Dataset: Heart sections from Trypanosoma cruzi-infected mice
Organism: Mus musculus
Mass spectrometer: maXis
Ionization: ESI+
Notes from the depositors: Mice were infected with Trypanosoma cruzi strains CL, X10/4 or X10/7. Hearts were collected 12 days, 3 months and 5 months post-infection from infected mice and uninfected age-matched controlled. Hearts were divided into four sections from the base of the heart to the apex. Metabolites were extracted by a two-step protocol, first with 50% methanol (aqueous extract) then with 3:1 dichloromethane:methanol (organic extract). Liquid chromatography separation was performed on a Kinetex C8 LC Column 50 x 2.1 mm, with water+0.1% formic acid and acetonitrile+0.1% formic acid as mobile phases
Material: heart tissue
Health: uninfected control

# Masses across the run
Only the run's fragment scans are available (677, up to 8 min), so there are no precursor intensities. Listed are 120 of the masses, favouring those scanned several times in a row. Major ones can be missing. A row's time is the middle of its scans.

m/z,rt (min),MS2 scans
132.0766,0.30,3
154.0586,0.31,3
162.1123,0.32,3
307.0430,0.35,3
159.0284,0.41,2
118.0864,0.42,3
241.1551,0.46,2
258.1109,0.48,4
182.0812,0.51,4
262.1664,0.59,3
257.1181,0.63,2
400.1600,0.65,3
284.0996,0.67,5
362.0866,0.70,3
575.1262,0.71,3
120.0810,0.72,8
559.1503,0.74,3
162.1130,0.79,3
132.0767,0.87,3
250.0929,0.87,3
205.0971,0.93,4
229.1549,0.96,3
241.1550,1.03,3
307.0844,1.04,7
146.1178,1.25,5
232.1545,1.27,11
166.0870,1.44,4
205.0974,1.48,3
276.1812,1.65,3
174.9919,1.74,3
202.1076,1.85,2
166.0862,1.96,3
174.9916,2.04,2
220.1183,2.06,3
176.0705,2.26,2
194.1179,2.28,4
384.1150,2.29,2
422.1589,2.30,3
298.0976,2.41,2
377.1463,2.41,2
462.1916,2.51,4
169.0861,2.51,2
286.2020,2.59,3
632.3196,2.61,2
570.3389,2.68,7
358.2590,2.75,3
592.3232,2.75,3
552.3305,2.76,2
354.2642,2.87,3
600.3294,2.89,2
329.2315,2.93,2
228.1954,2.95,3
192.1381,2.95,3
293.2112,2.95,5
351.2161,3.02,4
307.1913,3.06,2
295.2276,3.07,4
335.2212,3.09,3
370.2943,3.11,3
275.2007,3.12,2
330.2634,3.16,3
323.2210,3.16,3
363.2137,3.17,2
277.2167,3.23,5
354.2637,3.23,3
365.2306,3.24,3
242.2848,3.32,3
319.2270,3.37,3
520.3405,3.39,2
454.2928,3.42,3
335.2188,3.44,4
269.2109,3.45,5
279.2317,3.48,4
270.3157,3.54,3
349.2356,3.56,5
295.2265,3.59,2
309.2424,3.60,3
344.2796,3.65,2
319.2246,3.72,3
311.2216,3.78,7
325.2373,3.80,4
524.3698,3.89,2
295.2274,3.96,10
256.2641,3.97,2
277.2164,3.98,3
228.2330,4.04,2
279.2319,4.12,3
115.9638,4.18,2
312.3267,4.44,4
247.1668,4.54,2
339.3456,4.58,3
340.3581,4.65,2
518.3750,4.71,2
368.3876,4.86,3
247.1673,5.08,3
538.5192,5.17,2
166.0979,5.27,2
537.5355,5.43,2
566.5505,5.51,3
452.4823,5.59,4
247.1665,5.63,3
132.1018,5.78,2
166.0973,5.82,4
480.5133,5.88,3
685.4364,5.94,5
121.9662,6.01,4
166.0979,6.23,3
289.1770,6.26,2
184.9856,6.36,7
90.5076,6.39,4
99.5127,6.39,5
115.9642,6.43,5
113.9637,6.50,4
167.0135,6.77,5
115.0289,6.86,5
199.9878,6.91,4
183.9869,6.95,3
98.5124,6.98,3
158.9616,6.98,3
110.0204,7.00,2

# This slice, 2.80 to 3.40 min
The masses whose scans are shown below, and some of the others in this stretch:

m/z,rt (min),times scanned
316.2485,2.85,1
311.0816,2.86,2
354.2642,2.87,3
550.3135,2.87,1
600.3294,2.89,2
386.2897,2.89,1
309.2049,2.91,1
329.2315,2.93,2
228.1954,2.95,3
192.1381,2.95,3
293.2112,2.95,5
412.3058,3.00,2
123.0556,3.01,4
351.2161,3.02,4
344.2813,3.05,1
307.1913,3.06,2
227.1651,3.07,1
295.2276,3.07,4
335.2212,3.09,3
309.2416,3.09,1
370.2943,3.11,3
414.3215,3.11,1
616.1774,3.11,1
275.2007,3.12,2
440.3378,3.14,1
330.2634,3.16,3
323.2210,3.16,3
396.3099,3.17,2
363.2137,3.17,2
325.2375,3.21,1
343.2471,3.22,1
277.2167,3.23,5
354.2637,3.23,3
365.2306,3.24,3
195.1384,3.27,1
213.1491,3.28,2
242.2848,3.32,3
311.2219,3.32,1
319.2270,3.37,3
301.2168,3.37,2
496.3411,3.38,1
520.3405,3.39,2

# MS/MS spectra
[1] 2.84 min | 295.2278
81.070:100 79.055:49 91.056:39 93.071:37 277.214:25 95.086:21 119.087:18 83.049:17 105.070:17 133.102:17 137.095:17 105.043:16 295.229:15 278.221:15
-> Tentative composition C18H31O3+. (p = 0.80).
Annotated peaks: 79.055 C6H7+; 81.070 C6H9+; 83.049 C5H7O+; 91.056 C7H7+; 93.071 C7H9+; 95.086 C7H11+; 105.070 C8H9+; 133.102 C10H13+; 137.095 C9H13O+; 277.214 C18H29O2+ loss of H2O; 295.229 C18H31O3+ (precursor)

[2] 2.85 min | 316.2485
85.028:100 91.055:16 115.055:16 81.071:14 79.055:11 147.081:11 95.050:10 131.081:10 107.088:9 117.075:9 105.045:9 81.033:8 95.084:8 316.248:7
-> The ion is C17H34NO4+. (p = 1.00).
Annotated peaks: 79.055 C6H7+; 81.033 C5H5O+; 81.071 C6H9+; 85.028 C4H5O2+; 91.055 C7H7+; 95.050 C6H7O+; 95.084 C7H11+; 115.055 C9H7+; 147.081 C10H11O+; 316.248 C17H34NO4+ (precursor)

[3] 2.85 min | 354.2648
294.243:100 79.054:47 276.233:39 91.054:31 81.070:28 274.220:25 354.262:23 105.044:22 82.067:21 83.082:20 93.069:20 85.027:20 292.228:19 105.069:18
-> The ion is C20H36NO4+. (p = 0.97).
Annotated peaks: 79.054 C6H7+; 81.070 C6H9+; 85.027 C4H5O2+; 91.054 C7H7+; 93.069 C7H9+; 105.069 C8H9+; 276.233 C18H30NO+ loss of C2H6O3; 292.228 C18H30NO2+ loss of C2H6O2; 294.243 C18H32NO2+ loss of C2H4O2; 354.262 C20H36NO4+ (precursor)

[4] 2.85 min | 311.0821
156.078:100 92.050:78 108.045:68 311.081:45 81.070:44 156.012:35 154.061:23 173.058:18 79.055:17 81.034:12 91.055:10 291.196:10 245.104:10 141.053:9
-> Tentative: Sulfadimethoxine (C12H14N4O4S, [M+H]+), c1(NS(=O)(=O)c2ccc(N)cc2)cc(OC)nc(OC)n1, or a close isomer. Alternative with the same formula: Sulfadoxine (COc1ncnc(NS(=O)(=O)c2ccc(N)cc2)c1OC).
Annotated peaks: 92.050 C6H6N+; 108.045 C6H6NO+; 154.061 C6H8N3O2+; 156.012 C6H6NO2S+; 156.078 C6H10N3O2+; 245.104 C12H13N4O2+ loss of H2O2S; 311.081 C12H15N4O4S+ (precursor)

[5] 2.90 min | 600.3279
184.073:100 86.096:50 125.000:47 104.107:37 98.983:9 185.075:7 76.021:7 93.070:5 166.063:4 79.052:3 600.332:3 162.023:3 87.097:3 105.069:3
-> Likely formula C30H50NO9P ([M+H]+, ion C30H51NO9P+). (p = 0.71).
Annotated peaks: 86.096 C5H12N+; 93.070 C7H9+; 98.983 H4O4P+; 104.107 C5H14NO+; 125.000 C2H6O4P+; 166.063 C5H13NO3P+; 184.073 C5H15NO4P+; 600.332 C30H51NO9P+ (precursor)

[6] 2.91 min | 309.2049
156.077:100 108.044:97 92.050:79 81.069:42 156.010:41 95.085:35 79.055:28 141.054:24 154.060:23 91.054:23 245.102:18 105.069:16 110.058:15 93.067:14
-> Tentative composition C18H29O4+. This scan alone may not settle the call.

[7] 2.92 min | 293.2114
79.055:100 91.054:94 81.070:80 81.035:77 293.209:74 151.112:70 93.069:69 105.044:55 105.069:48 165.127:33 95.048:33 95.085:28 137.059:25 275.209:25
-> The ion is C18H29O3+. (p = 1.00).
Annotated peaks: 79.055 C6H7+; 81.035 C5H5O+; 81.070 C6H9+; 91.054 C7H7+; 93.069 C7H9+; 95.048 C6H7O+; 95.085 C7H11+; 105.069 C8H9+; 137.059 C8H9O2+; 151.112 C10H15O+; 165.127 C11H17O+; 293.209 C18H29O3+ (precursor)

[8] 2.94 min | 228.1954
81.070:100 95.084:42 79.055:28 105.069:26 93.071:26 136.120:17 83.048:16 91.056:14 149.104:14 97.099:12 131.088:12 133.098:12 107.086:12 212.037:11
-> The ion is C13H26NO2+. (p = 0.97).
Annotated peaks: 79.055 C6H7+; 81.070 C6H9+; 83.048 C5H7O+; 91.056 C7H7+; 93.071 C7H9+; 95.084 C7H11+; 105.069 C8H9+; 107.086 C8H11+

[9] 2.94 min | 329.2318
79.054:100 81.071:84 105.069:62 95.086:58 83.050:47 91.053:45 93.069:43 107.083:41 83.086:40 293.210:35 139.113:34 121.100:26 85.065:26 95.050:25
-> Tentative composition C18H33O5+. (p = 0.57).
Annotated peaks: 79.054 C6H7+; 81.071 C6H9+; 83.050 C5H7O+; 83.086 C6H11+; 85.065 C5H9O+; 91.053 C7H7+; 93.069 C7H9+; 95.050 C6H7O+; 95.086 C7H11+; 105.069 C8H9+; 121.100 C9H13+; 139.113 C9H15O+; 293.210 C18H29O3+ loss of 2 H2O

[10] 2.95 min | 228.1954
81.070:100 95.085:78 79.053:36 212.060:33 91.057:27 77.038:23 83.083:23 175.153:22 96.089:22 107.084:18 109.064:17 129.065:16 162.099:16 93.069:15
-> Tentative composition C13H26NO2+. (p = 0.80).
Annotated peaks: 77.038 C6H5+; 79.053 C6H7+; 81.070 C6H9+; 93.069 C7H9+; 95.085 C7H11+; 107.084 C8H11+; 109.064 C7H9O+

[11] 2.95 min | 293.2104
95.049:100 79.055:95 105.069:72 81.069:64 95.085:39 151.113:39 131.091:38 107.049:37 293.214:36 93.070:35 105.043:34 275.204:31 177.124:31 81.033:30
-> The ion is C18H29O3+. (p = 1.00).
Annotated peaks: 79.055 C6H7+; 81.033 C5H5O+; 81.069 C6H9+; 93.070 C7H9+; 95.049 C6H7O+; 95.085 C7H11+; 105.069 C8H9+; 107.049 C7H7O+; 151.113 C10H15O+; 293.214 C18H29O3+ (precursor)

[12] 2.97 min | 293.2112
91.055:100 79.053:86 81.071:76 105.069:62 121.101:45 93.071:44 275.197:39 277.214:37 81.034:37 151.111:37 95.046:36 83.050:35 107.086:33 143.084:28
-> The ion is C18H29O3+. (p = 0.99).
Annotated peaks: 79.053 C6H7+; 81.034 C5H5O+; 81.071 C6H9+; 83.050 C5H7O+; 91.055 C7H7+; 93.071 C7H9+; 105.069 C8H9+; 107.086 C8H11+; 121.101 C9H13+; 151.111 C10H15O+

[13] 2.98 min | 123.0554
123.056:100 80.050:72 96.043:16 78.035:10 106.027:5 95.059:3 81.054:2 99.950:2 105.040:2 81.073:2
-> Likely Nicotinamide, NC(=O)c1cccnc1 (C6H6N2O, [M+H]+). This scan alone may not settle the call. (p = 0.88).
Annotated peaks: 78.035 C5H4N+ loss of CH3NO; 80.050 C5H6N+ loss of HNCO; 123.056 C6H7N2O+ (precursor)
Structure candidates for C6H6N2O [M+H]+, most likely first: Nicotinamide, NC(=O)c1cccnc1: 88%; other: 12%

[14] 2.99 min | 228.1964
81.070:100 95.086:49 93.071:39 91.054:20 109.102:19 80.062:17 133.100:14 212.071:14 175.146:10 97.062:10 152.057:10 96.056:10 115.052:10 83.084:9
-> The ion is C13H26NO2+. (p = 0.98).
Annotated peaks: 81.070 C6H9+; 91.054 C7H7+; 93.071 C7H9+; 95.086 C7H11+; 109.102 C8H13+; 133.100 C10H13+

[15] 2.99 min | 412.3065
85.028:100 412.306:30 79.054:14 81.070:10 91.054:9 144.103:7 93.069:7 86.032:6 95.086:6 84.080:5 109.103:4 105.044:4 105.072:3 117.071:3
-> Lipid: CAR 16:2;O (C23H41NO5, [M+H]+). Only the carbons, unsaturation and extra oxygens of the chain are known.
Annotated peaks: 79.054 C6H7+; 81.070 C6H9+; 84.080 C5H10N+; 85.028 C4H5O2+; 91.054 C7H7+; 93.069 C7H9+; 95.086 C7H11+; 144.103 C7H14NO2+; 412.306 C23H42NO5+ (precursor)

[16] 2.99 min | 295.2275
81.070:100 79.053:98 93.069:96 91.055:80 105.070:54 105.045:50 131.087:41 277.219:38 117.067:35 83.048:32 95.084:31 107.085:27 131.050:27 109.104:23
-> The ion is C18H31O3+. (p = 0.99).
Annotated peaks: 79.053 C6H7+; 81.070 C6H9+; 83.048 C5H7O+; 91.055 C7H7+; 93.069 C7H9+; 95.084 C7H11+; 105.070 C8H9+; 107.085 C8H11+; 131.050 C9H7O+; 131.087 C10H11+; 277.219 C18H29O2+ loss of H2O

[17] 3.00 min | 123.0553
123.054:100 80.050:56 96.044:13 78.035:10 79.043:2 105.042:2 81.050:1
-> Best structure, with high confidence: Nicotinamide, NC(=O)c1cccnc1 (C6H6N2O, [M+H]+). (p = 0.91).
Annotated peaks: 78.035 C5H4N+ loss of CH3NO; 80.050 C5H6N+ loss of HNCO; 96.044 C5H6NO+ loss of HCN; 123.054 C6H7N2O+ (precursor)
Structure candidates for C6H6N2O [M+H]+, most likely first: Nicotinamide, NC(=O)c1cccnc1: 91%; other: 9%

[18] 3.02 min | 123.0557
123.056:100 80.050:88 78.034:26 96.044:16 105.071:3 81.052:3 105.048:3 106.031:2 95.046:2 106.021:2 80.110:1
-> Best structure, with high confidence: Nicotinamide, NC(=O)c1cccnc1 (C6H6N2O, [M+H]+). (p = 0.90).
Annotated peaks: 78.034 C5H4N+ loss of CH3NO; 80.050 C5H6N+ loss of HNCO; 96.044 C5H6NO+ loss of HCN; 123.056 C6H7N2O+ (precursor)
Structure candidates for C6H6N2O [M+H]+, most likely first: Nicotinamide, NC(=O)c1cccnc1: 90%; other: 10%

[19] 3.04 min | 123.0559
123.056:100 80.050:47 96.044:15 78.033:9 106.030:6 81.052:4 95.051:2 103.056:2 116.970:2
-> The ion is C6H7N2O+. (p = 1.00).
Annotated peaks: 78.033 C5H4N+ loss of CH3NO; 80.050 C5H6N+ loss of HNCO; 96.044 C5H6NO+ loss of HCN; 106.030 C6H4NO+ loss of NH3; 123.056 C6H7N2O+ (precursor)

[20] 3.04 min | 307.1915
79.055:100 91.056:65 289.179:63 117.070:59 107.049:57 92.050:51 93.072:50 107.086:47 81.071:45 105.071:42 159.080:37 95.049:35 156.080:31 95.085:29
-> The ion is C18H27O4+. (p = 0.99).
Annotated peaks: 79.055 C6H7+; 81.071 C6H9+; 91.056 C7H7+; 95.049 C6H7O+; 95.085 C7H11+; 105.071 C8H9+; 107.049 C7H7O+; 107.086 C8H11+; 117.070 C9H9+; 159.080 C11H11O+; 289.179 C18H25O3+ loss of H2O

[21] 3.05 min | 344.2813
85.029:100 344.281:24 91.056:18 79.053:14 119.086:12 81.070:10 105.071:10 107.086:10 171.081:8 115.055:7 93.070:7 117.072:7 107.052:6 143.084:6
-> Tentative composition C19H38NO4+. (p = 0.79).
Annotated peaks: 79.053 C6H7+; 81.070 C6H9+; 85.029 C4H5O2+; 93.070 C7H9+; 105.071 C8H9+; 107.086 C8H11+; 115.055 C9H7+; 119.086 C9H11+; 143.084 C11H11+; 344.281 C19H38NO4+ (precursor)

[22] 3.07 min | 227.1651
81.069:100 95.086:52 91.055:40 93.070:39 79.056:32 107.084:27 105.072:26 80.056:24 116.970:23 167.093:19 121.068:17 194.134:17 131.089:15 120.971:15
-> Tentative composition C13H23O3+. Much of the strong signal is not assigned to this ion.

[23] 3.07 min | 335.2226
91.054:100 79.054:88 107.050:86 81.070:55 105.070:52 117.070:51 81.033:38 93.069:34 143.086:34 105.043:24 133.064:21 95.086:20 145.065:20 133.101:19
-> The ion is C20H31O4+. (p = 1.00).
Annotated peaks: 79.054 C6H7+; 81.033 C5H5O+; 81.070 C6H9+; 91.054 C7H7+; 93.069 C7H9+; 95.086 C7H11+; 105.070 C8H9+; 107.050 C7H7O+; 117.070 C9H9+; 133.064 C9H9O+; 133.101 C10H13+; 143.086 C11H11+; 145.065 C10H9O+

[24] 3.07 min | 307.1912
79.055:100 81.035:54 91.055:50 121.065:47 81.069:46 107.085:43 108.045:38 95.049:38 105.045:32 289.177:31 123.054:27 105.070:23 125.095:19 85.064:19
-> The ion is C18H27O4+. (p = 0.93).
Annotated peaks: 79.055 C6H7+; 81.069 C6H9+; 85.064 C5H9O+; 91.055 C7H7+; 95.049 C6H7O+; 105.070 C8H9+; 107.085 C8H11+; 121.065 C8H9O+; 125.095 C8H13O+; 289.177 C18H25O3+ loss of H2O

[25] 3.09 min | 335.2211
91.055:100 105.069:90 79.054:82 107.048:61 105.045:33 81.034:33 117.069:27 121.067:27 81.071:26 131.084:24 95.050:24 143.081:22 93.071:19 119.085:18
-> The ion is C20H31O4+. (p = 1.00).
Annotated peaks: 79.054 C6H7+; 81.034 C5H5O+; 81.071 C6H9+; 91.055 C7H7+; 93.071 C7H9+; 95.050 C6H7O+; 105.069 C8H9+; 107.048 C7H7O+; 117.069 C9H9+; 119.085 C9H11+; 131.084 C10H11+

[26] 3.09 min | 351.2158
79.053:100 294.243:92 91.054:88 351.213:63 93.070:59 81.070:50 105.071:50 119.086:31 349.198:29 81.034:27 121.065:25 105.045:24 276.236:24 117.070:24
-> Likely formula C20H30O5 ([M+H]+, ion C20H31O5+). (p = 0.87).
Annotated peaks: 79.053 C6H7+; 81.034 C5H5O+; 81.070 C6H9+; 91.054 C7H7+; 93.070 C7H9+; 105.071 C8H9+; 117.070 C9H9+; 119.086 C9H11+; 121.065 C8H9O+; 351.213 C20H31O5+ (precursor)

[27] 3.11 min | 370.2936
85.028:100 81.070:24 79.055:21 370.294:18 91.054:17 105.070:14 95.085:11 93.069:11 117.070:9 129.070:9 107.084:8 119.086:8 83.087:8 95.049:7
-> Tentative composition C21H40NO4+. (p = 0.80).
Annotated peaks: 79.055 C6H7+; 81.070 C6H9+; 83.087 C6H11+; 85.028 C4H5O2+; 91.054 C7H7+; 93.069 C7H9+; 95.049 C6H7O+; 95.085 C7H11+; 105.070 C8H9+; 107.084 C8H11+; 117.070 C9H9+; 119.086 C9H11+; 129.070 C10H9+; 370.294 C21H40NO4+ (precursor)

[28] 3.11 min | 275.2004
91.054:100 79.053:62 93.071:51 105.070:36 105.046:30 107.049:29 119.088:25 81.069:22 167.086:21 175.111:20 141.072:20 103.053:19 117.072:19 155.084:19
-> The ion is C18H27O2+. (p = 1.00).
Annotated peaks: 79.053 C6H7+; 81.069 C6H9+; 91.054 C7H7+; 93.071 C7H9+; 103.053 C8H7+; 105.070 C8H9+; 107.049 C7H7O+; 117.072 C9H9+; 175.111 C12H15O+
Structure candidates for C18H26O2 [M+H]+, most likely first: Nandrolone, CC12CCC3C4CCC(=O)C=C4CCC3C1CCC2O: 29%; CC12CC3CCC4=CC(=O)CCC4C3CC1CCC2O: 3%; other: 68%

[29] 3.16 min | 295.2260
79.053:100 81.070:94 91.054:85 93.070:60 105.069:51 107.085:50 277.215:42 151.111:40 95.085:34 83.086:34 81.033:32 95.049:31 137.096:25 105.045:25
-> The ion is C18H31O3+. This scan alone may not settle the call. (p = 0.94).
Annotated peaks: 79.053 C6H7+; 81.033 C5H5O+; 81.070 C6H9+; 83.086 C6H11+; 91.054 C7H7+; 93.070 C7H9+; 95.049 C6H7O+; 95.085 C7H11+; 105.069 C8H9+; 107.085 C8H11+; 137.096 C9H13O+; 151.111 C10H15O+; 277.215 C18H29O2+ loss of H2O

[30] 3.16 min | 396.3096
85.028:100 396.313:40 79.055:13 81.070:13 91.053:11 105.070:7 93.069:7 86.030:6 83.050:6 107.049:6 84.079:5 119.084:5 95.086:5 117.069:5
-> Tentative composition C23H42NO4+. (p = 0.80). Likely class: Fatty Acyls.
Annotated peaks: 79.055 C6H7+; 81.070 C6H9+; 83.050 C5H7O+; 85.028 C4H5O2+; 91.053 C7H7+; 93.069 C7H9+; 95.086 C7H11+; 105.070 C8H9+; 107.049 C7H7O+; 117.069 C9H9+; 119.084 C9H11+; 396.313 C23H42NO4+ (precursor)

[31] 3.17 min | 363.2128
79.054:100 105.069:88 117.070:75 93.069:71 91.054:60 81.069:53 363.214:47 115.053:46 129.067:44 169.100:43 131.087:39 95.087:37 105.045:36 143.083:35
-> Tentative composition C21H31O5+. This scan alone may not settle the call. (p = 0.81).
Annotated peaks: 79.054 C6H7+; 81.069 C6H9+; 91.054 C7H7+; 93.069 C7H9+; 95.087 C7H11+; 105.069 C8H9+; 115.053 C9H7+; 117.070 C9H9+; 131.087 C10H11+; 169.100 C13H13+; 363.214 C21H31O5+ (precursor)

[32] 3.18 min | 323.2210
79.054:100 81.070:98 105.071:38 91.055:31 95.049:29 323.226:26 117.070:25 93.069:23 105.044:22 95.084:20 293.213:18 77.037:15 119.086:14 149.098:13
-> The ion is C19H31O4+. (p = 1.00).
Annotated peaks: 77.037 C6H5+; 79.054 C6H7+; 81.070 C6H9+; 91.055 C7H7+; 93.069 C7H9+; 95.049 C6H7O+; 105.071 C8H9+; 117.070 C9H9+; 119.086 C9H11+; 293.213 C18H29O3+ loss of CH2O; 323.226 C19H31O4+ (precursor)

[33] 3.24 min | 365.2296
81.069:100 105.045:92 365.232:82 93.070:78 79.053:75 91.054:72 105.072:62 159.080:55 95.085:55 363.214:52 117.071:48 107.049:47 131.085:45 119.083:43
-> Likely formula C19H34O5 ([M+Na]+, ion C19H34NaO5+). Another ion of the same compound would help confirm this. (p = 0.78).
Annotated peaks: 81.069 C6H9+; 91.054 C7H7+; 93.070 C7H9+; 95.085 C7H11+; 107.049 C7H7O+; 117.071 C9H9+; 365.232 C19H34NaO5+ (precursor)

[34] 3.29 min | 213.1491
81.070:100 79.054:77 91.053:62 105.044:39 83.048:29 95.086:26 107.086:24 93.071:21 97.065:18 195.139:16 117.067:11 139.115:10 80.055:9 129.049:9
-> The ion is C12H21O3+. (p = 1.00).
Annotated peaks: 79.054 C6H7+; 81.070 C6H9+; 83.048 C5H7O+; 91.053 C7H7+; 93.071 C7H9+; 95.086 C7H11+; 97.065 C6H9O+; 107.086 C8H11+; 195.139 C12H19O2+ loss of H2O

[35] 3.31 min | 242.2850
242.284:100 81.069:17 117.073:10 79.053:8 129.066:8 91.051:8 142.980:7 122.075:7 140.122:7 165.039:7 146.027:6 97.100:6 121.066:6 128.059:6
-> Tentative composition C16H36N+.

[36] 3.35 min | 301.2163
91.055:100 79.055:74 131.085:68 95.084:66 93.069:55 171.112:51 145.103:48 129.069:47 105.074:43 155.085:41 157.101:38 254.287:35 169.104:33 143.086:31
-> The ion is C20H29O2+. (p = 0.99).
Annotated peaks: 79.055 C6H7+; 91.055 C7H7+; 93.069 C7H9+; 95.084 C7H11+; 129.069 C10H9+; 131.085 C10H11+; 143.086 C11H11+; 145.103 C11H13+; 155.085 C12H11+; 157.101 C12H13+

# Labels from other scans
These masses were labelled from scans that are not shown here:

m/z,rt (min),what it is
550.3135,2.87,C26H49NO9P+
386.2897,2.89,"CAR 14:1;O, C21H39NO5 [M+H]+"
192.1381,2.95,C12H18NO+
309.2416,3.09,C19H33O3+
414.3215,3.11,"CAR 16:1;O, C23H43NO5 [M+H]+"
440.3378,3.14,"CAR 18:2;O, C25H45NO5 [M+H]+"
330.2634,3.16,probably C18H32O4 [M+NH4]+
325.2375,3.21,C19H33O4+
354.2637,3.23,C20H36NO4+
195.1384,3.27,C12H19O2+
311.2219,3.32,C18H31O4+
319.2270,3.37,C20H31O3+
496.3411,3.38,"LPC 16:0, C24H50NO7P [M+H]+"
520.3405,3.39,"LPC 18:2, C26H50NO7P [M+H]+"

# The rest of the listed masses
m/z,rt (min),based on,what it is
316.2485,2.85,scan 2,C17H34NO4+
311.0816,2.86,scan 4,"tentatively Sulfadimethoxine or an isomer, C12H14N4O4S [M+H]+, often an added standard"
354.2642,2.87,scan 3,C20H36NO4+
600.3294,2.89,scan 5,probably C30H50NO9P [M+H]+
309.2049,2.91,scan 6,tentatively C18H29O4+
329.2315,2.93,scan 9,tentatively C18H33O5+
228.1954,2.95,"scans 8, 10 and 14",C13H26NO2+
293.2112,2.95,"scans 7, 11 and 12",C18H29O3+
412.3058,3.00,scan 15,"CAR 16:2;O, C23H41NO5 [M+H]+"
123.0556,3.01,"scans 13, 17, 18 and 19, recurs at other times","likely Nicotinamide, C6H6N2O [M+H]+ (perhaps background, or a peak's tail)"
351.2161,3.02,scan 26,probably C20H30O5 [M+H]+
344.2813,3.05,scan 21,tentatively C19H38NO4+
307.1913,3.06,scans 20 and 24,C18H27O4+
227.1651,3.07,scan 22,tentatively C13H23O3+ (the spectrum may be mixed)
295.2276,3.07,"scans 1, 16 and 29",tentatively C18H31O3+
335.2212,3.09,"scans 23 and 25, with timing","C20H31O4+, though it may just be [M+Na]+ of the molecule that gives 330.2634 (C18H32O4)"
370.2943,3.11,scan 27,tentatively C21H40NO4+
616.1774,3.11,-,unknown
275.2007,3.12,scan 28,C18H27O2+
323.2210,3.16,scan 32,C19H31O4+
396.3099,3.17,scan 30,tentatively C23H42NO4+
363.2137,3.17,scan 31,tentatively C21H31O5+
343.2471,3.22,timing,probably [M+H]+ of the molecule that gives 365.2306 (C19H34O5)
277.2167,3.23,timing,probably [M+H-2H2O]+ of the molecule that gives 330.2634 (C18H32O4)
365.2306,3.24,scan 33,probably C19H34O5 [M+Na]+
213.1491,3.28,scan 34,C12H21O3+
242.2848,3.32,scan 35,tentatively C16H36N+
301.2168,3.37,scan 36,C20H29O2+

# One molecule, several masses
- At 3.16 min, 2 masses probably come from one molecule, C18H32O4: 330.2634 [M+NH4]+ and 277.2167 [M+H-2H2O]+.
- At 3.24 min, 2 masses probably come from one molecule, C19H34O5: 365.2306 [M+Na]+ and 343.2471 [M+H]+.